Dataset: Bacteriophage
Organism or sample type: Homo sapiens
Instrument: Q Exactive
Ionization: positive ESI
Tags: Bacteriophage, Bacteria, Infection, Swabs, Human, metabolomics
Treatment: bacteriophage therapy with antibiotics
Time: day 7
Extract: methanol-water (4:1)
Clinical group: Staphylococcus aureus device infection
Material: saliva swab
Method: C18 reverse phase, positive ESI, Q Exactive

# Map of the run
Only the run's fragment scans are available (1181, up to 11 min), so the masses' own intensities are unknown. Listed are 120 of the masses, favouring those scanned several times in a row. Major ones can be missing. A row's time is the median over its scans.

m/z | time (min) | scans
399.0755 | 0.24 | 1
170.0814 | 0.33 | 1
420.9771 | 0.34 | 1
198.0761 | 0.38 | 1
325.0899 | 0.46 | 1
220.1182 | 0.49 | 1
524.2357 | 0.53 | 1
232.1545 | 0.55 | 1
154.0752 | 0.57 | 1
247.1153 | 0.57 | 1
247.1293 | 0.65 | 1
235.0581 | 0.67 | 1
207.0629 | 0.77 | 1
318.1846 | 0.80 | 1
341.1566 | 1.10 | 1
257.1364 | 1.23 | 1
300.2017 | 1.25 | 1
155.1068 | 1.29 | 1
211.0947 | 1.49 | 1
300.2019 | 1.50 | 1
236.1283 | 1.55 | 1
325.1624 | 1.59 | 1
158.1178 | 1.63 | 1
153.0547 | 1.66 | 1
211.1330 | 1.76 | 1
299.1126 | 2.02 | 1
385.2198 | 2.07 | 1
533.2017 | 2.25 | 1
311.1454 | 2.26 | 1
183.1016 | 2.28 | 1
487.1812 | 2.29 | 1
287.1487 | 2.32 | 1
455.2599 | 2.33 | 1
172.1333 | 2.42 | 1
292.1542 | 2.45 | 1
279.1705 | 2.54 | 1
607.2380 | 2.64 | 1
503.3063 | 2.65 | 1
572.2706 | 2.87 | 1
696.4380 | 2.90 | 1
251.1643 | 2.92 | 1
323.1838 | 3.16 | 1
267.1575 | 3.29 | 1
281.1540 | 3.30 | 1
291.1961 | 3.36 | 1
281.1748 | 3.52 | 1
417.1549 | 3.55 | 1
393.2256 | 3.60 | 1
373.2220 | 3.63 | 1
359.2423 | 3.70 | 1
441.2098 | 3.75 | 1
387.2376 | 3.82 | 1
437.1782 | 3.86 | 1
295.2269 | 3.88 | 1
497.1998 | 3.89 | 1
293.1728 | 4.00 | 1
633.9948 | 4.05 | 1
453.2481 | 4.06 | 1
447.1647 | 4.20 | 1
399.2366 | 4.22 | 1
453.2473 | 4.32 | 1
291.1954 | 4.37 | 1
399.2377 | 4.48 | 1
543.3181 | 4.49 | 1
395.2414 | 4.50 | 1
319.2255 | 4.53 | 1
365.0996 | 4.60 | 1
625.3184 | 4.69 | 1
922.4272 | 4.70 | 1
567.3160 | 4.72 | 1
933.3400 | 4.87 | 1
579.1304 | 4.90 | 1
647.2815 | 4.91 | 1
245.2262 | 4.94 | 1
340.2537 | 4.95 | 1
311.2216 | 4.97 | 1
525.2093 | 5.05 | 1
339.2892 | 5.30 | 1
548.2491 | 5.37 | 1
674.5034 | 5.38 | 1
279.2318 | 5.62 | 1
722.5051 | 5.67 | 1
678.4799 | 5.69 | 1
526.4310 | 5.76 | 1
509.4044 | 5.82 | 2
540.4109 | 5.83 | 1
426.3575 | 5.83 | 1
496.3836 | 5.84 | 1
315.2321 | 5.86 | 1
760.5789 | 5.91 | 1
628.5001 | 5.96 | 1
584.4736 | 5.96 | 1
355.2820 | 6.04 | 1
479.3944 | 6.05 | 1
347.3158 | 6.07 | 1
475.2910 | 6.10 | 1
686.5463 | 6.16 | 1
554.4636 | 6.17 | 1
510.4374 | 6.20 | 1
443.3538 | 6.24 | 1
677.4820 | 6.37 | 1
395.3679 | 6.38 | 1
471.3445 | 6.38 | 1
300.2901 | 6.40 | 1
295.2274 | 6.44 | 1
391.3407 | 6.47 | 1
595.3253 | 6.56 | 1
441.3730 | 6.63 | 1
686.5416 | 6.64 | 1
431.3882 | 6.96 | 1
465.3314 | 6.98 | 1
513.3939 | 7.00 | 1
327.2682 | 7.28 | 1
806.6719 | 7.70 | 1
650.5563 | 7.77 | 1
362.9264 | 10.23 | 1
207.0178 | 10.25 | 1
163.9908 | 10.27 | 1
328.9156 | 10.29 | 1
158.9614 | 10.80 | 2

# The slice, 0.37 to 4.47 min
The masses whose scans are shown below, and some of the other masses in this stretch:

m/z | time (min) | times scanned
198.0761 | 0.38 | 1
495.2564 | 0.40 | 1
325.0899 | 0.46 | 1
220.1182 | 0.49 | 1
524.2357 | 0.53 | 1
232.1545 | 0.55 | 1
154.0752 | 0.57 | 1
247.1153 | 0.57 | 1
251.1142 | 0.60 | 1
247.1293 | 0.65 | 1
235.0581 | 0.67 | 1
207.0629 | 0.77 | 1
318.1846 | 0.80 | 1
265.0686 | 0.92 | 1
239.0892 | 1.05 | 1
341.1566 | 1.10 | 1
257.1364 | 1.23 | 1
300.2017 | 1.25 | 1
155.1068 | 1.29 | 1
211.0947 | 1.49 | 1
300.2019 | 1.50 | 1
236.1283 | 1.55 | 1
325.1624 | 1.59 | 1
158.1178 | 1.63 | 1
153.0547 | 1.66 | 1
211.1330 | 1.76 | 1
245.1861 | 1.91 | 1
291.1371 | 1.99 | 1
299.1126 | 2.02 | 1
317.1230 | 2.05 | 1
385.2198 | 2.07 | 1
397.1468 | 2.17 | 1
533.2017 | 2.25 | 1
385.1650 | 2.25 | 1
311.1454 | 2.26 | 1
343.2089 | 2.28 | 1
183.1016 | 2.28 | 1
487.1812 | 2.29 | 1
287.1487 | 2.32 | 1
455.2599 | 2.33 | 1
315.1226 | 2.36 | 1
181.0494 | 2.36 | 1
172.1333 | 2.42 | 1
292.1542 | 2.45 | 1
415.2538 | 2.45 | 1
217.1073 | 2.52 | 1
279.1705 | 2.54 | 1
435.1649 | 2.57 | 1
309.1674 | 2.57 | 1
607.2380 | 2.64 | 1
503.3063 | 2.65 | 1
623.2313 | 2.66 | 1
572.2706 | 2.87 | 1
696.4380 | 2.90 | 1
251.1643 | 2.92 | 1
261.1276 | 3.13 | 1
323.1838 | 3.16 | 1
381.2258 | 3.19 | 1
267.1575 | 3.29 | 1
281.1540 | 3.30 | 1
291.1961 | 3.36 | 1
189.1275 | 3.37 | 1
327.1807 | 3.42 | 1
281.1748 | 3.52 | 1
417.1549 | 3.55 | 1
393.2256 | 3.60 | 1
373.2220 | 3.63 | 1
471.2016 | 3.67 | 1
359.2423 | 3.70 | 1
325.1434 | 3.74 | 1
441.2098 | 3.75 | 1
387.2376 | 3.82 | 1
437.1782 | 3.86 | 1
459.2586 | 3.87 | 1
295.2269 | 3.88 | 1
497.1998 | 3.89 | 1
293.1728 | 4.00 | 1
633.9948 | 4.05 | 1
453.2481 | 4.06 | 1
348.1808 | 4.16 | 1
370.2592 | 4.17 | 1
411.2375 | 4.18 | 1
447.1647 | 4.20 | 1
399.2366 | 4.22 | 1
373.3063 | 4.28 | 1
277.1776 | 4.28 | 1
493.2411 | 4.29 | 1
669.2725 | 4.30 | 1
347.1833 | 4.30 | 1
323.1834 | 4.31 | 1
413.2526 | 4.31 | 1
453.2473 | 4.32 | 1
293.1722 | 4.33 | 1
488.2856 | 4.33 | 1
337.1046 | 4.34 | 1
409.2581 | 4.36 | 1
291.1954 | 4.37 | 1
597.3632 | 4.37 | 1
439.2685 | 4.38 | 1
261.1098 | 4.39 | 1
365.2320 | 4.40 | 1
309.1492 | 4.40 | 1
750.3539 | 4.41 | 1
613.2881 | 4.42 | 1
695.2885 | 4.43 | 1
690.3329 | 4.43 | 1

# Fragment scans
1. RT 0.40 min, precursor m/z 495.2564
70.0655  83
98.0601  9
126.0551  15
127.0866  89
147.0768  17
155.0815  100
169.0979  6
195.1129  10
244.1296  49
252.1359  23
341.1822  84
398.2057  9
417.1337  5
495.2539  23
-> Ion C22H35N6O7+, likely [M+H]+ of C22H34N6O7; structure open. Confidence 0.97. Class: Polypeptides.
Peak assignments: m/z 495.2539 C22H35N6O7+ precursor | m/z 341.1822 C15H25N4O5+ (C7H10N2O2 lost) | m/z 252.1359 C14H20O4+• | m/z 244.1296 C10H18N3O4+ | m/z 195.1129 C10H15N2O2+ | m/z 169.0979 C8H13N2O2+ | m/z 155.0815 C7H11N2O2+ | m/z 147.0768 C5H11N2O3+ | m/z 127.0866 C6H11N2O+ | m/z 126.0551 C6H8NO2+ | m/z 98.0601 C5H8NO+ | m/z 70.0655 C4H8N+
Ranked candidates for C22H34N6O7 [M+H]+: NCC(=O)N1CCCC1C(=O)N1CCCC1C(=O)N1CCCC1C(=O)NC(CCC(N)=O)C(=O)O (in silico): 0.23 | other: 0.77

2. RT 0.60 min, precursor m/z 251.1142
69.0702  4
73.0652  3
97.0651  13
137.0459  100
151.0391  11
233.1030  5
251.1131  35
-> Ion C11H15N4O3+, likely [M+H]+ of C11H14N4O3; structure open. Confidence 0.94.
Peak assignments: m/z 251.1131 C11H15N4O3+ precursor | m/z 233.1030 C11H13N4O2+ (H2O lost) | m/z 151.0391 C8H7O3+ (C3H8N4 lost) | m/z 137.0459 C5H5N4O+ (C6H10O2 lost) | m/z 97.0651 C6H9O+ (C5H6N4O2 lost)
Ranked candidates for C11H14N4O3 [M+H]+: O=C(O)CCCCCn1cnc2c(=O)[nH]cnc21 (in silico): 0.18 | Aristeromycin M, CC1CC(n2cnc3c(=O)[nH]cnc32)C(O)C1O: 0.06 | other: 0.76

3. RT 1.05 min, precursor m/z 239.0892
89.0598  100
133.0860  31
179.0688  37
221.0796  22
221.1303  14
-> Ion formula C10H16NaO5+; adduct and structure open. Confidence 0.92.
Peak assignments: m/z 221.0796 C10H14NaO4+ (H2O lost) | m/z 179.0688 C8H12NaO3+ (C2H4O2 lost) | m/z 133.0860 C6H13O3+ (C4H3NaO2 lost) | m/z 89.0598 C4H9O2+ (C6H7NaO3 lost)

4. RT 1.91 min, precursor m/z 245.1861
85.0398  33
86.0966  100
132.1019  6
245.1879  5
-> Ion C12H25N2O3+, likely [M+H]+ of C12H24N2O3; structure open. Confidence 0.99. Class: Carboxylic acids and derivatives.
Peak assignments: m/z 245.1879 C12H25N2O3+ precursor | m/z 132.1019 C6H14NO2+ (C6H11NO lost) | m/z 86.0966 C5H12N+ (C7H13NO3 lost) | m/z 85.0398 C3H5N2O+ (C9H20O2 lost)
Ranked candidates for C12H24N2O3 [M+H]+: H-Leu-Ile-OH, CCC(C)C(NC(=O)C(N)CC(C)C)C(=O)O: 0.08 | Leucylleucine, CC(C)CC(N)C(=O)NC(CC(C)C)C(=O)O: 0.05 | other: 0.87

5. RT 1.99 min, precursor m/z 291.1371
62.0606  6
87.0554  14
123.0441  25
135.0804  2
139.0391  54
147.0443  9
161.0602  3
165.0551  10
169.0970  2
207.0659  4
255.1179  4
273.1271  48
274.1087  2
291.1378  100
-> Formula only (level 4): C12H22N2O4S, [M+H]+.
Peak assignments: m/z 291.1378 C12H23N2O4S+ precursor | m/z 273.1271 C12H21N2O3S+ (H2O lost) | m/z 169.0970 C8H13N2O2+ (C4H10O2S lost) | m/z 165.0551 C9H9O3+ | m/z 161.0602 C10H9O2+ | m/z 147.0443 C9H7O2+ | m/z 139.0391 C7H7O3+ | m/z 123.0441 C7H7O2+ | m/z 87.0554 C3H7N2O+ | m/z 62.0606 C2H8NO+

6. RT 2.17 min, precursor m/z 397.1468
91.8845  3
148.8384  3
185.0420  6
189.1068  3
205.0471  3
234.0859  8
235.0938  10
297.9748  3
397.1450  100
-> Ion C17H26NaO9+, likely [M+Na]+ of C17H26O9; structure open. Confidence 0.93. Class: Organooxygen compounds.
Peak assignments: m/z 397.1450 C17H26NaO9+ precursor | m/z 235.0938 C11H16NaO4+ (C6H10O5 lost) | m/z 234.0859 C11H15NaO4+• | m/z 205.0471 C9H10NaO4+ (C8H16O5 lost) | m/z 185.0420 C6H10NaO5+
Ranked candidates for C17H26O9 [M+Na]+: Dihydrosyringin, COc1cc(CCCO)cc(OC)c1OC1OC(CO)C(O)C(O)C1O: 0.53 | other: 0.47

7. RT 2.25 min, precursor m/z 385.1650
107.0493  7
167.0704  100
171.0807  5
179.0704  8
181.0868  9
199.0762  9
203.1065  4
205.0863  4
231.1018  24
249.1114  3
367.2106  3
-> Ion formula C22H25O6+; adduct and structure open. Confidence 0.99.
Peak assignments: m/z 231.1018 C14H15O3+ (C8H10O3 lost) | m/z 199.0762 C13H11O2+ (C9H14O4 lost) | m/z 181.0868 C10H13O3+ | m/z 179.0704 C10H11O3+ | m/z 171.0807 C12H11O+ | m/z 167.0704 C9H11O3+ | m/z 107.0493 C7H7O+

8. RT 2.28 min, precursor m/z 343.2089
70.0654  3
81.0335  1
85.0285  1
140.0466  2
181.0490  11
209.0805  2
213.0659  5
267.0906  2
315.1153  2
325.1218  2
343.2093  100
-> Small ions: 85.0285 C4H5O2+, 81.0335 C5H5O+, 70.0654 C4H8N+. No confident formula. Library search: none.

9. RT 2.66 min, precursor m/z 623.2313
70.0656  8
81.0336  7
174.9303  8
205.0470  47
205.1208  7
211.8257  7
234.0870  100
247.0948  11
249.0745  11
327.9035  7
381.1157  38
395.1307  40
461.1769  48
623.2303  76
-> Ion C28H40NaO14+, likely [M+Na]+ of C28H40O14; structure open. Confidence 0.95. Class: Lignan glycosides.
Peak assignments: m/z 623.2303 C28H40NaO14+ precursor | m/z 461.1769 C22H30NaO9+ (C6H10O5 lost) | m/z 395.1307 C17H24NaO9+ | m/z 381.1157 C16H22NaO9+ | m/z 249.0745 C11H14NaO5+ | m/z 247.0948 C12H16NaO4+ | m/z 234.0870 C11H15NaO4+• | m/z 205.1208 C11H18NaO2+ | m/z 205.0470 C9H10NaO4+ | m/z 81.0336 C5H5O+
Ranked candidates for C28H40O14 [M+Na]+: COc1cc(CCCO)cc(OC)c1OC(CO)C(O)c1cc(OC)c(OC2OC(CO)C(O)C(O)C2O)c(OC)c1 (in silico): 0.16 | other: 0.84

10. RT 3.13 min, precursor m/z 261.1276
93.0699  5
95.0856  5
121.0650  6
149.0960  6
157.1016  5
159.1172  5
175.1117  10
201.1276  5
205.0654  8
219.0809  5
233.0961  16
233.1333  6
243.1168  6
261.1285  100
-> Level 4: C19H17O+.
Peak assignments: m/z 261.1285 C19H17O+ precursor | m/z 243.1168 C19H15+ (H2O lost) | m/z 233.1333 C18H17+ (CO lost) | m/z 233.0961 C17H13O+ (C2H4 lost) | m/z 219.0809 C16H11O+ (C3H6 lost) | m/z 205.0654 C15H9O+ (C4H8 lost) | m/z 157.1016 C12H13+ (C7H4O lost) | m/z 121.0650 C8H9O+ (C11H8 lost) | m/z 95.0856 C7H11+ (C12H6O lost) | m/z 93.0699 C7H9+ (C12H8O lost)

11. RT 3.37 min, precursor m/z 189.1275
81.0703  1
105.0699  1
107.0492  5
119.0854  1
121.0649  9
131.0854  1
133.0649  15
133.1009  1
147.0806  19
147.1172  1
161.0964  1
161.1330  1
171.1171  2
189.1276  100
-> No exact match. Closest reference: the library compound, Cc1ccc2c(c1)C1(C(C)C)CCC2(C)OO1 ([M+H-H2O]+ 215.1430), shifted by -26.0157 (-C2H2). That gives C13H17O+. The scaffold is a hypothesis.
Peak assignments: m/z 189.1276 C13H17O+ precursor | m/z 171.1171 C13H15+ (H2O lost) | m/z 161.1330 C12H17+ (CO lost) | m/z 161.0964 C11H13O+ (C2H4 lost) | m/z 147.1172 C11H15+ (C2H2O lost) | m/z 147.0806 C10H11O+ (C3H6 lost) | m/z 133.1009 C10H13+ (C3H4O lost) | m/z 133.0649 C9H9O+ (C4H8 lost) | m/z 131.0854 C10H11+ (C3H6O lost) | m/z 121.0649 C8H9O+ (C5H8 lost) | m/z 119.0854 C9H11+ (C4H6O lost) | m/z 105.0699 C8H9+ (C5H8O lost) | m/z 81.0703 C6H9+ (C7H8O lost)

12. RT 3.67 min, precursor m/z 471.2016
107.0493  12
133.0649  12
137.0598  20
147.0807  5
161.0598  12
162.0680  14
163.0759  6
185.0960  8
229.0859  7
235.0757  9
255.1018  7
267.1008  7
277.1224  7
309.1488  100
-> Best ion formula, uncertain: C26H31O8+. Confidence 0.75.
Peak assignments: m/z 309.1488 C20H21O3+ (C6H10O5 lost) | m/z 277.1224 C19H17O2+ (C7H14O6 lost) | m/z 267.1008 C17H15O3+ | m/z 255.1018 C16H15O3+ | m/z 235.0757 C16H11O2+ | m/z 229.0859 C14H13O3+ | m/z 185.0960 C13H13O+ | m/z 163.0759 C10H11O2+ | m/z 162.0680 C10H10O2+• | m/z 161.0598 C10H9O2+ | m/z 147.0807 C10H11O+ | m/z 137.0598 C8H9O2+ | m/z 133.0649 C9H9O+ | m/z 107.0493 C7H7O+

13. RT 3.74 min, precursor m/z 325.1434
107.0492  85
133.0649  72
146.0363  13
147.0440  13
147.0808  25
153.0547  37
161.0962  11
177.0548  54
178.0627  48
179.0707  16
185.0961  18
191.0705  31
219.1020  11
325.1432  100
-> Ion formula C20H21O4+; adduct and structure open. Confidence 0.99.
Peak assignments: m/z 325.1432 C20H21O4+ precursor | m/z 219.1020 C13H15O3+ (C7H6O lost) | m/z 191.0705 C11H11O3+ (C9H10O lost) | m/z 185.0961 C13H13O+ (C7H8O3 lost) | m/z 179.0707 C10H11O3+ (C10H10O lost) | m/z 178.0627 C10H10O3+• | m/z 177.0548 C10H9O3+ (C10H12O lost) | m/z 161.0962 C11H13O+ (C9H8O3 lost) | m/z 153.0547 C8H9O3+ (C12H12O lost) | m/z 147.0808 C10H11O+ (C10H10O3 lost) | m/z 147.0440 C9H7O2+ (C11H14O2 lost) | m/z 146.0363 C9H6O2+• | m/z 133.0649 C9H9O+ (C11H12O3 lost) | m/z 107.0492 C7H7O+

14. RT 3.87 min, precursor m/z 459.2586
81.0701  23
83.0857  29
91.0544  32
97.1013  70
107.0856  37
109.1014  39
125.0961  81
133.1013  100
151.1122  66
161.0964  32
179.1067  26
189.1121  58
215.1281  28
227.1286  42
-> Best ion formula, uncertain: C23H39O9+. Confidence 0.83.
Peak assignments: m/z 227.1286 C12H19O4+ | m/z 215.1281 C11H19O4+ | m/z 189.1121 C9H17O4+ | m/z 179.1067 C11H15O2+ | m/z 161.0964 C11H13O+ | m/z 151.1122 C10H15O+ | m/z 133.1013 C10H13+ | m/z 125.0961 C8H13O+ | m/z 109.1014 C8H13+ | m/z 107.0856 C8H11+ | m/z 97.1013 C7H13+ | m/z 91.0544 C7H7+ | m/z 83.0857 C6H11+ | m/z 81.0701 C6H9+

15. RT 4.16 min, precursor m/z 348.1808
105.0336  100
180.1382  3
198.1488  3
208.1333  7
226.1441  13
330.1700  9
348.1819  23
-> Ion formula C19H26NO5+; adduct and structure open. Confidence 1.00. Class: Benzene and substituted derivatives.
Peak assignments: m/z 348.1819 C19H26NO5+ precursor | m/z 330.1700 C19H24NO4+ (H2O lost) | m/z 226.1441 C12H20NO3+ (C7H6O2 lost) | m/z 208.1333 C12H18NO2+ (C7H8O3 lost) | m/z 105.0336 C7H5O+

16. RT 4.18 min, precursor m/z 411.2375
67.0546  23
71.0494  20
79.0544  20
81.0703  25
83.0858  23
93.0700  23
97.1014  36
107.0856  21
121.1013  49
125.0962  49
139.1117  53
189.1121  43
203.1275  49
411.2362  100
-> Best ion formula, uncertain: C22H35O7+. This scan alone may not settle the call. Confidence 0.87.
Peak assignments: m/z 411.2362 C22H35O7+ precursor | m/z 203.1275 C10H19O4+ | m/z 189.1121 C9H17O4+ | m/z 139.1117 C9H15O+ | m/z 125.0962 C8H13O+ | m/z 121.1013 C9H13+ | m/z 107.0856 C8H11+ | m/z 97.1014 C7H13+ | m/z 93.0700 C7H9+ | m/z 83.0858 C6H11+ | m/z 81.0703 C6H9+ | m/z 79.0544 C6H7+ | m/z 71.0494 C4H7O+ | m/z 67.0546 C5H7+
Ranked candidates for C22H34O7 [M+H]+: CC1(C)OCC2OC3CC4OC5CCCC(=O)OC5(C)CC4(C)OC3CCC2O1: 0.06 | Botcinin K, CCCCCC=CC(=O)OC1C(C)C2OC(=O)C(C)C(O)C2(C)OC1(C)C(C)=O: 0.05 | other: 0.89

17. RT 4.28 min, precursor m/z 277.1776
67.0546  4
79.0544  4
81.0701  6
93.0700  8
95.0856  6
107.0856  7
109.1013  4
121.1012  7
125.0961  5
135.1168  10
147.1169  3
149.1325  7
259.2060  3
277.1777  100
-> Best ion formula, uncertain: C15H26NaO3+. This scan alone may not settle the call. Confidence 0.73.
Peak assignments: m/z 277.1777 C15H26NaO3+ precursor | m/z 149.1325 C11H17+ (C4H9NaO3 lost) | m/z 147.1169 C11H15+ | m/z 135.1168 C10H15+ (C5H11NaO3 lost) | m/z 125.0961 C8H13O+ (C7H13NaO2 lost) | m/z 121.1012 C9H13+ (C6H13NaO3 lost) | m/z 109.1013 C8H13+ (C7H13NaO3 lost) | m/z 107.0856 C8H11+ (C7H15NaO3 lost) | m/z 95.0856 C7H11+ (C8H15NaO3 lost) | m/z 93.0700 C7H9+ (C8H17NaO3 lost) | m/z 81.0701 C6H9+ (C9H17NaO3 lost) | m/z 79.0544 C6H7+ (C9H19NaO3 lost) | m/z 67.0546 C5H7+

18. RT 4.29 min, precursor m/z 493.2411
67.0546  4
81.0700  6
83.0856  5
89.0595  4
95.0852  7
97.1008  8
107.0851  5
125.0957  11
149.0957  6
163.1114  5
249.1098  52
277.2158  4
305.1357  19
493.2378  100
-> Small ions: 107.0851 C8H11+, 97.1008 C7H13+, 95.0852 C7H11+, 89.0595 C4H9O2+, 83.0856 C6H11+, 81.0700 C6H9+, 67.0546 C5H7+. Ranked ion formulas (unconfirmed): C24H38NaO9+, score 0.26. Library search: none.

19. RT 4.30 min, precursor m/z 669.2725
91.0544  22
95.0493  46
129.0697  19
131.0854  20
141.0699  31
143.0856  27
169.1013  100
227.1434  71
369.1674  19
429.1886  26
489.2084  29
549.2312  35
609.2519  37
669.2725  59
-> Ion C30H46NaO15+, likely [M+Na]+ of C30H46O15; structure open. Another ion of the same compound would help confirm this. Confidence 0.84.
Peak assignments: m/z 669.2725 C30H46NaO15+ precursor | m/z 609.2519 C28H42NaO13+ (C2H4O2 lost) | m/z 489.2084 C24H34NaO9+ (C6H12O6 lost) | m/z 429.1886 C22H30NaO7+ | m/z 369.1674 C20H26NaO5+ | m/z 227.1434 C16H19O+ | m/z 169.1013 C13H13+ | m/z 143.0856 C11H11+ | m/z 141.0699 C11H9+ | m/z 131.0854 C10H11+ | m/z 129.0697 C10H9+ | m/z 95.0493 C6H7O+ | m/z 91.0544 C7H7+

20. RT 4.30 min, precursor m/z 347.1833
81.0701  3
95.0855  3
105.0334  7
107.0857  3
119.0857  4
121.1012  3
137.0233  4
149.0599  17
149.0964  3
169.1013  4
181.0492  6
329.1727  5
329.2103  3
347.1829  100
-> Ion C18H28NaO5+, likely [M+Na]+ of C18H28O5; structure open. Confidence 0.75.
Peak assignments: m/z 347.1829 C18H28NaO5+ precursor | m/z 329.1727 C18H26NaO4+ (H2O lost) | m/z 181.0492 C9H9O4+ (C9H19NaO lost) | m/z 169.1013 C13H13+ | m/z 149.0964 C10H13O+ (C8H15NaO4 lost) | m/z 149.0599 C9H9O2+ (C9H19NaO3 lost) | m/z 137.0233 C7H5O3+ | m/z 121.1012 C9H13+ | m/z 119.0857 C9H11+ | m/z 107.0857 C8H11+ | m/z 105.0334 C7H5O+ | m/z 95.0855 C7H11+ | m/z 81.0701 C6H9+

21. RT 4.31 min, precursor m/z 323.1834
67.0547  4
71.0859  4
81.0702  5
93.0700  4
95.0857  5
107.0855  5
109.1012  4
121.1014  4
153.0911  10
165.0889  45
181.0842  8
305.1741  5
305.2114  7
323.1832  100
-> Losses from the precursor: H2O to 305.1741. Small ions: 121.1014 C9H13+, 109.1012 C8H13+, 107.0855 C8H11+, 95.0857 C7H11+, 93.0700 C7H9+, 81.0702 C6H9+, 71.0859 C5H11+, 67.0547 C5H7+. Ranked ion formulas (unconfirmed): C16H28NaO5+, score 0.37. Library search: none.

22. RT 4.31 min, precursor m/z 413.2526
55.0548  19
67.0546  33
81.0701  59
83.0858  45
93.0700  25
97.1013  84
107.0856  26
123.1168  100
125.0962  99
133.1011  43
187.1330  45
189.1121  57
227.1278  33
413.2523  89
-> Best ion formula, uncertain: C22H37O7+. Confidence 0.56.
Peak assignments: m/z 413.2523 C22H37O7+ precursor | m/z 227.1278 C12H19O4+ (C10H18O3 lost) | m/z 189.1121 C9H17O4+ | m/z 187.1330 C10H19O3+ | m/z 133.1011 C10H13+ | m/z 125.0962 C8H13O+ | m/z 123.1168 C9H15+ | m/z 107.0856 C8H11+ | m/z 97.1013 C7H13+ | m/z 93.0700 C7H9+ | m/z 83.0858 C6H11+ | m/z 81.0701 C6H9+ | m/z 67.0546 C5H7+ | m/z 55.0548 C4H7+

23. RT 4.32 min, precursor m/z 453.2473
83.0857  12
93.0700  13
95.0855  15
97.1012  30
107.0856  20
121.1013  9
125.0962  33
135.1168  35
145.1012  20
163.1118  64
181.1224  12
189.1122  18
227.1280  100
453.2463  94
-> Possibly a dimer of the ion at 227.1280. Small ions: 163.1118 C11H15O+, 145.1012 C11H13+, 135.1168 C10H15+, 125.0962 C8H13O+, 121.1013 C9H13+, 107.0856 C8H11+, 97.1012 C7H13+, 95.0855 C7H11+, 93.0700 C7H9+, 83.0857 C6H11+. Ranked ion formulas (unconfirmed): C24H37O8+, score 0.43. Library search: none.

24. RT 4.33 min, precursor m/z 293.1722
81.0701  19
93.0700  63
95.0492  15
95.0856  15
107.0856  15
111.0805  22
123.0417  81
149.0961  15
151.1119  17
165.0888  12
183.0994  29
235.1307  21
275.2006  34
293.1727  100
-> Best ion formula, uncertain: C15H26NaO4+. The call may need more than this one scan. Confidence 0.67.
Peak assignments: m/z 293.1727 C15H26NaO4+ precursor | m/z 235.1307 C12H20NaO3+ (C3H6O lost) | m/z 183.0994 C8H16NaO3+ (C7H10O lost) | m/z 165.0888 C8H14NaO2+ (C7H12O2 lost) | m/z 151.1119 C10H15O+ (C5H11NaO3 lost) | m/z 149.0961 C10H13O+ | m/z 123.0417 C5H8NaO2+ (C10H18O2 lost) | m/z 111.0805 C7H11O+ (C8H15NaO3 lost) | m/z 107.0856 C8H11+ (C7H15NaO4 lost) | m/z 95.0856 C7H11+ (C8H15NaO4 lost) | m/z 95.0492 C6H7O+ (C9H19NaO3 lost) | m/z 93.0700 C7H9+ | m/z 81.0701 C6H9+

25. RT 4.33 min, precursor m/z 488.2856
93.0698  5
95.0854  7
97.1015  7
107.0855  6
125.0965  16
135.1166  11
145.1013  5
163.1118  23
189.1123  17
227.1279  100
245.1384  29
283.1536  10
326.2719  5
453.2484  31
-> Best ion formula, uncertain: C24H42NO9+. Another ion of the same compound would help confirm this. Confidence 0.59.
Peak assignments: m/z 453.2484 C24H37O8+ (H2O + NH3 lost) | m/z 283.1536 C15H23O5+ | m/z 245.1384 C12H21O5+ | m/z 227.1279 C12H19O4+ | m/z 189.1123 C9H17O4+ | m/z 163.1118 C11H15O+ | m/z 145.1013 C11H13+ | m/z 135.1166 C10H15+ | m/z 125.0965 C8H13O+ | m/z 107.0855 C8H11+ | m/z 97.1015 C7H13+ | m/z 95.0854 C7H11+ | m/z 93.0698 C7H9+

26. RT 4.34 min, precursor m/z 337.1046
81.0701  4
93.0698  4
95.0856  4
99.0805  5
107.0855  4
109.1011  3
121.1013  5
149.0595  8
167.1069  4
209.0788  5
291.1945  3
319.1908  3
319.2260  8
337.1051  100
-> Best ion formula, uncertain: C18H18NaO5+. Confidence 0.59.
Peak assignments: m/z 337.1051 C18H18NaO5+ precursor | m/z 167.1069 C10H15O2+ (C8H3NaO3 lost) | m/z 149.0595 C9H9O2+ (C9H9NaO3 lost) | m/z 121.1013 C9H13+ | m/z 109.1011 C8H13+ | m/z 107.0855 C8H11+ | m/z 99.0805 C6H11O+ | m/z 95.0856 C7H11+ | m/z 93.0698 C7H9+ | m/z 81.0701 C6H9+

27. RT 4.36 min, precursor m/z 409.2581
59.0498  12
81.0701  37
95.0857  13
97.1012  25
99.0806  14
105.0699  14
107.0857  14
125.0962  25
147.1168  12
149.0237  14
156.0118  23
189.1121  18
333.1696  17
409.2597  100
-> Best ion formula, uncertain: C23H37O6+. Another ion of the same compound would help confirm this. Confidence 0.54.
Peak assignments: m/z 409.2597 C23H37O6+ precursor | m/z 189.1121 C9H17O4+ | m/z 149.0237 C8H5O3+ | m/z 147.1168 C11H15+ | m/z 125.0962 C8H13O+ | m/z 107.0857 C8H11+ | m/z 105.0699 C8H9+ | m/z 99.0806 C6H11O+ | m/z 97.1012 C7H13+ | m/z 95.0857 C7H11+ | m/z 81.0701 C6H9+ | m/z 59.0498 C3H7O+

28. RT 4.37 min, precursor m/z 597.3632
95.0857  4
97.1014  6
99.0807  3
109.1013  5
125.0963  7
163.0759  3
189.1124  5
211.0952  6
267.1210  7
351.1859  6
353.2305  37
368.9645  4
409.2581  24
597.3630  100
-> Ion C30H54NaO10+, likely [M+Na]+ of C30H54O10; structure open. Confidence 0.84.
Peak assignments: m/z 597.3630 C30H54NaO10+ precursor | m/z 353.2305 C18H34NaO5+ | m/z 267.1210 C12H20NaO5+ | m/z 211.0952 C9H16NaO4+ | m/z 189.1124 C9H17O4+ | m/z 163.0759 C10H11O2+ | m/z 125.0963 C8H13O+ | m/z 109.1013 C8H13+ | m/z 99.0807 C6H11O+ | m/z 97.1014 C7H13+ | m/z 95.0857 C7H11+

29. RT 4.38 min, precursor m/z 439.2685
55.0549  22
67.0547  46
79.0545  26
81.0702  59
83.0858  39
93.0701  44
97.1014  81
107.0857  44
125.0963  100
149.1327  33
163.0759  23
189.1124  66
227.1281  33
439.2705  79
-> Best ion formula, uncertain: C24H39O7+. Confidence 0.74.
Peak assignments: m/z 439.2705 C24H39O7+ precursor | m/z 227.1281 C12H19O4+ | m/z 189.1124 C9H17O4+ | m/z 163.0759 C10H11O2+ | m/z 149.1327 C11H17+ | m/z 125.0963 C8H13O+ | m/z 107.0857 C8H11+ | m/z 97.1014 C7H13+ | m/z 93.0701 C7H9+ | m/z 83.0858 C6H11+ | m/z 81.0702 C6H9+ | m/z 79.0545 C6H7+ | m/z 67.0547 C5H7+ | m/z 55.0549 C4H7+

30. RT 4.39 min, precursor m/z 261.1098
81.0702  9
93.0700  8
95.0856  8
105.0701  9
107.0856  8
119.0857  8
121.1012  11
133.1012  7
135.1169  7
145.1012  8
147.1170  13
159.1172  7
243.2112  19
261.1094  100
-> Ion C13H18NaO4+, likely [M+Na]+ of C13H18O4; structure open. Confidence 0.75.
Peak assignments: m/z 261.1094 C13H18NaO4+ precursor | m/z 159.1172 C12H15+ (CH3NaO4 lost) | m/z 147.1170 C11H15+ (C2H3NaO4 lost) | m/z 145.1012 C11H13+ (C2H5NaO4 lost) | m/z 135.1169 C10H15+ (C3H3NaO4 lost) | m/z 133.1012 C10H13+ (C3H5NaO4 lost) | m/z 121.1012 C9H13+ (C4H5NaO4 lost) | m/z 119.0857 C9H11+ (C4H7NaO4 lost) | m/z 107.0856 C8H11+ (C5H7NaO4 lost) | m/z 105.0701 C8H9+ (C5H9NaO4 lost) | m/z 95.0856 C7H11+ (C6H7NaO4 lost) | m/z 93.0700 C7H9+ (C6H9NaO4 lost) | m/z 81.0702 C6H9+ (C7H9NaO4 lost)

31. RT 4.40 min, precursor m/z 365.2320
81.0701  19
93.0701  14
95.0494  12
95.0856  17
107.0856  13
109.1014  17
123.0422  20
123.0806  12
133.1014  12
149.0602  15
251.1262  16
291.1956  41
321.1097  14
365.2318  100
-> Small ions: 133.1014 C10H13+, 123.0806 C8H11O+, 109.1014 C8H13+, 107.0856 C8H11+, 95.0856 C7H11+, 95.0494 C6H7O+, 93.0701 C7H9+, 81.0701 C6H9+. No confident formula. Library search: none.

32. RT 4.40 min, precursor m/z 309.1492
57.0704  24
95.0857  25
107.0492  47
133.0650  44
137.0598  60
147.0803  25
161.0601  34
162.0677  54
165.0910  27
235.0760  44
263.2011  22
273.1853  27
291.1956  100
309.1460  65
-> Best ion formula, uncertain: C20H21O3+. Confidence 0.81.
Peak assignments: m/z 309.1460 C20H21O3+ precursor | m/z 235.0760 C16H11O2+ (C4H10O lost) | m/z 165.0910 C10H13O2+ (C10H8O lost) | m/z 162.0677 C10H10O2+• | m/z 161.0601 C10H9O2+ (C10H12O lost) | m/z 147.0803 C10H11O+ (C10H10O2 lost) | m/z 137.0598 C8H9O2+ (C12H12O lost) | m/z 133.0650 C9H9O+ (C11H12O2 lost) | m/z 107.0492 C7H7O+ | m/z 95.0857 C7H11+ | m/z 57.0704 C4H9+
Ranked candidates for C20H22O4 [M+H-H2O]+: Galeon, COc1cc2ccc1Oc1cc(ccc1O)CCC(=O)CCCC2: 0.10 | other: 0.90

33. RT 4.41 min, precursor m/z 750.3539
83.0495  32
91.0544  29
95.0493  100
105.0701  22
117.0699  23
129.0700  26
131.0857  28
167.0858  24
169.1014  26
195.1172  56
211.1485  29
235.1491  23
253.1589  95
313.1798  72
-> Ion C34H56NO17+, likely [M+NH4]+ of C34H52O17; structure open. Confidence 0.75.
Peak assignments: m/z 313.1798 C20H25O3+ | m/z 253.1589 C18H21O+ | m/z 235.1491 C18H19+ | m/z 211.1485 C16H19+ | m/z 195.1172 C15H15+ | m/z 169.1014 C13H13+ | m/z 167.0858 C13H11+ | m/z 131.0857 C10H11+ | m/z 129.0700 C10H9+ | m/z 117.0699 C9H9+ | m/z 105.0701 C8H9+ | m/z 95.0493 C6H7O+ | m/z 91.0544 C7H7+ | m/z 83.0495 C5H7O+

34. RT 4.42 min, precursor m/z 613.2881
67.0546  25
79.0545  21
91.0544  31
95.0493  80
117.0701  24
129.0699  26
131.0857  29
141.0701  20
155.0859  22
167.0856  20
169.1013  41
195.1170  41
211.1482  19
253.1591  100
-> Small ions: 169.1013 C13H13+, 155.0859 C12H11+, 141.0701 C11H9+, 131.0857 C10H11+, 129.0699 C10H9+, 117.0701 C9H9+, 95.0493 C6H7O+, 91.0544 C7H7+, 79.0545 C6H7+, 67.0546 C5H7+. No confident formula. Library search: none.

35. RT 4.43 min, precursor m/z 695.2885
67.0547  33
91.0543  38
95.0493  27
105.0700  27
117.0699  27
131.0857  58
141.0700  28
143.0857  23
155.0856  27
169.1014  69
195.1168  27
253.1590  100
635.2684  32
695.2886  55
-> Ion C32H48NaO15+, likely [M+Na]+ of C32H48O15; structure open. Another ion of the same compound would help confirm this. Confidence 0.76.
Peak assignments: m/z 695.2886 C32H48NaO15+ precursor | m/z 635.2684 C30H44NaO13+ (C2H4O2 lost) | m/z 253.1590 C18H21O+ | m/z 195.1168 C15H15+ | m/z 169.1014 C13H13+ | m/z 155.0856 C12H11+ | m/z 143.0857 C11H11+ | m/z 141.0700 C11H9+ | m/z 131.0857 C10H11+ | m/z 117.0699 C9H9+ | m/z 105.0700 C8H9+ | m/z 95.0493 C6H7O+ | m/z 91.0543 C7H7+ | m/z 67.0547 C5H7+

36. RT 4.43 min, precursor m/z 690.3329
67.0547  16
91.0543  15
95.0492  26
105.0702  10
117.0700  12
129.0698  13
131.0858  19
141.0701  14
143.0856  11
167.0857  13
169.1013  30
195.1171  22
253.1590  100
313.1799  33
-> Comes out with scan 35, and together they fit one molecule, C32H48O15, as [M+Na]+ there and [M+NH4]+ here. The ion is then C32H52NO15+.
Peak assignments: m/z 313.1799 C20H25O3+ | m/z 253.1590 C18H21O+ | m/z 195.1171 C15H15+ | m/z 169.1013 C13H13+ | m/z 167.0857 C13H11+ | m/z 143.0856 C11H11+ | m/z 141.0701 C11H9+ | m/z 131.0858 C10H11+ | m/z 129.0698 C10H9+ | m/z 117.0700 C9H9+ | m/z 105.0702 C8H9+ | m/z 95.0492 C6H7O+ | m/z 91.0543 C7H7+ | m/z 67.0547 C5H7+

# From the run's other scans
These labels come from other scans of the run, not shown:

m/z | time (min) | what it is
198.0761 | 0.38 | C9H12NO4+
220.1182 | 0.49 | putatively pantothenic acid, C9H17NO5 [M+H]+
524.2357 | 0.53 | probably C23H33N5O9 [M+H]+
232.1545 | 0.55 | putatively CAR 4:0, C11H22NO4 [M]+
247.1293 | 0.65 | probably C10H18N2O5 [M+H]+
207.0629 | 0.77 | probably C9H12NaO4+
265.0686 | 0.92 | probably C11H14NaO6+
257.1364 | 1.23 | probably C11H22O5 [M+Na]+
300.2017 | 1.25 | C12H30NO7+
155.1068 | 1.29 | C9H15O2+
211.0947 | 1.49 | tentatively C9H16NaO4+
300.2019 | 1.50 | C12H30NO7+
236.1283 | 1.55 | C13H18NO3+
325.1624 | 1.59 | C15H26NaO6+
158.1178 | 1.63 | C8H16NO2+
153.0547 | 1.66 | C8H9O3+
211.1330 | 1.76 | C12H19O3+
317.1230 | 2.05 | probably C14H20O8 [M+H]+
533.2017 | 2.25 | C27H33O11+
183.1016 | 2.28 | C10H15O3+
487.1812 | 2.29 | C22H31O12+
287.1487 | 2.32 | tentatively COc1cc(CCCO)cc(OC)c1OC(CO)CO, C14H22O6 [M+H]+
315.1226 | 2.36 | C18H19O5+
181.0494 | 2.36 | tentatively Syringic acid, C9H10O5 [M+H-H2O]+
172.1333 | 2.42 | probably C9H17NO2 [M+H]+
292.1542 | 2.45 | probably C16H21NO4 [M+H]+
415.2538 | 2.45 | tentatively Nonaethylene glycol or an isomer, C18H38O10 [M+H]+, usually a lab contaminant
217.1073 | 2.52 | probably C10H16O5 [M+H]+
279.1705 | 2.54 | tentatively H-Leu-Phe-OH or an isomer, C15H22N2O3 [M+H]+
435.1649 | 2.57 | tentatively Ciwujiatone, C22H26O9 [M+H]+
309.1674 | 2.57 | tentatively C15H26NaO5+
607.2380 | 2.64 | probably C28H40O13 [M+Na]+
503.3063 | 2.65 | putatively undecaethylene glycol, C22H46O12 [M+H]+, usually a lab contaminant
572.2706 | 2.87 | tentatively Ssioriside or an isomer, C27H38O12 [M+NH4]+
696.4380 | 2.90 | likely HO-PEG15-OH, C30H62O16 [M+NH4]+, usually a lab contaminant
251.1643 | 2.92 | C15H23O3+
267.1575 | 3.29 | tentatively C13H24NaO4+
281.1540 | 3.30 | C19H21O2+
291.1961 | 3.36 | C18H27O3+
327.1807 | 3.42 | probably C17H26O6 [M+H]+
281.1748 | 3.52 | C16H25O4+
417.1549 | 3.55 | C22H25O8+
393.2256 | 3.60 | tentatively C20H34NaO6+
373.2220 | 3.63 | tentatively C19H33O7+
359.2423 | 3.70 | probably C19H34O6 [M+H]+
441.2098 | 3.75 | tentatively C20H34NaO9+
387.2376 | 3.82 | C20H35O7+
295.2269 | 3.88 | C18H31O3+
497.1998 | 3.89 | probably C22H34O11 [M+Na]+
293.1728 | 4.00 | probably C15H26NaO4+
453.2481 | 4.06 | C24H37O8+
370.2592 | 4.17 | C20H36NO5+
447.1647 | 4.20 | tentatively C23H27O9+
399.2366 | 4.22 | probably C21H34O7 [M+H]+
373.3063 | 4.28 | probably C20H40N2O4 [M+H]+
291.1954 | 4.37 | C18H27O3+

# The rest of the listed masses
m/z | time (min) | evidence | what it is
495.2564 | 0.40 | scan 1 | probably C22H34N6O7 [M+H]+
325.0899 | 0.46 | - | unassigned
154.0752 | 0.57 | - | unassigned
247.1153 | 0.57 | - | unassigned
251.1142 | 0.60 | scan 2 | probably C11H14N4O3 [M+H]+
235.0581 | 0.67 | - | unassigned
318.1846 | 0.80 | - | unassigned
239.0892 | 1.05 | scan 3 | C10H16NaO5+
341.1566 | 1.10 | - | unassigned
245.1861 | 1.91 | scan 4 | probably C12H24N2O3 [M+H]+
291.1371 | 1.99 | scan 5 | probably C12H22N2O4S [M+H]+
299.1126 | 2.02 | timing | probably [M+H-H2O]+ of the molecule that gives 317.1230 (C14H20O8)
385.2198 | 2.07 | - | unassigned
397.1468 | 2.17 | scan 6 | probably C17H26O9 [M+Na]+
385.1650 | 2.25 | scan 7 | C22H25O6+
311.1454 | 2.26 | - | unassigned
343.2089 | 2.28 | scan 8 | unassigned
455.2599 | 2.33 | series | likely an ethoxylated polymer, in a series with steps of C2H4O
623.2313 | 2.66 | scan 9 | probably C28H40O14 [M+Na]+
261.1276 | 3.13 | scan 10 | C19H17O+
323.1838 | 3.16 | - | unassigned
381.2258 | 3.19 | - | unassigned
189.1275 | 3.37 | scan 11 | C13H17O+
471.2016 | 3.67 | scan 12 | tentatively C26H31O8+
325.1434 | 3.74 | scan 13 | C20H21O4+
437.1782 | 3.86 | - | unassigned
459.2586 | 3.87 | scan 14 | tentatively C23H39O9+
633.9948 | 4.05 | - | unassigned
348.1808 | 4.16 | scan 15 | C19H26NO5+
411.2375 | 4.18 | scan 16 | tentatively C22H35O7+
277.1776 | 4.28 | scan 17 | tentatively C15H26NaO3+
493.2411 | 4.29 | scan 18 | unassigned
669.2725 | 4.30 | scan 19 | probably C30H46O15 [M+Na]+
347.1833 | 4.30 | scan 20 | probably C18H28O5 [M+Na]+
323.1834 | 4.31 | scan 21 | unassigned
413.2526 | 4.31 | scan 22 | tentatively C22H37O7+
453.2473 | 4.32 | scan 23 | unassigned
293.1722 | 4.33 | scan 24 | tentatively C15H26NaO4+
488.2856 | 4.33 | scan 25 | tentatively C24H42NO9+
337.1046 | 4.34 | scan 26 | tentatively C18H18NaO5+
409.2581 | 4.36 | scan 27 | tentatively C23H37O6+
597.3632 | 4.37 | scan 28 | probably C30H54O10 [M+Na]+
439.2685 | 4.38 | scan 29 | tentatively C24H39O7+
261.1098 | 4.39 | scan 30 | probably C13H18O4 [M+Na]+
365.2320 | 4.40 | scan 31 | unassigned
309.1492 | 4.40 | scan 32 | tentatively C20H21O3+
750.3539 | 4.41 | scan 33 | probably C34H52O17 [M+NH4]+
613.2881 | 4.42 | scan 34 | unassigned
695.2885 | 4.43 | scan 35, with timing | probably [M+Na]+ of the molecule that gives 690.3329 (C32H48O15)
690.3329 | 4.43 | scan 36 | probably C32H48O15 [M+NH4]+

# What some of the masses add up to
- At 2.05 min, 2 masses probably come from one molecule, C14H20O8: 317.1230 [M+H]+ and 299.1126 [M+H-H2O]+.
- At 4.43 min, 2 masses probably come from one molecule, C32H48O15: 690.3329 [M+NH4]+ and 695.2885 [M+Na]+.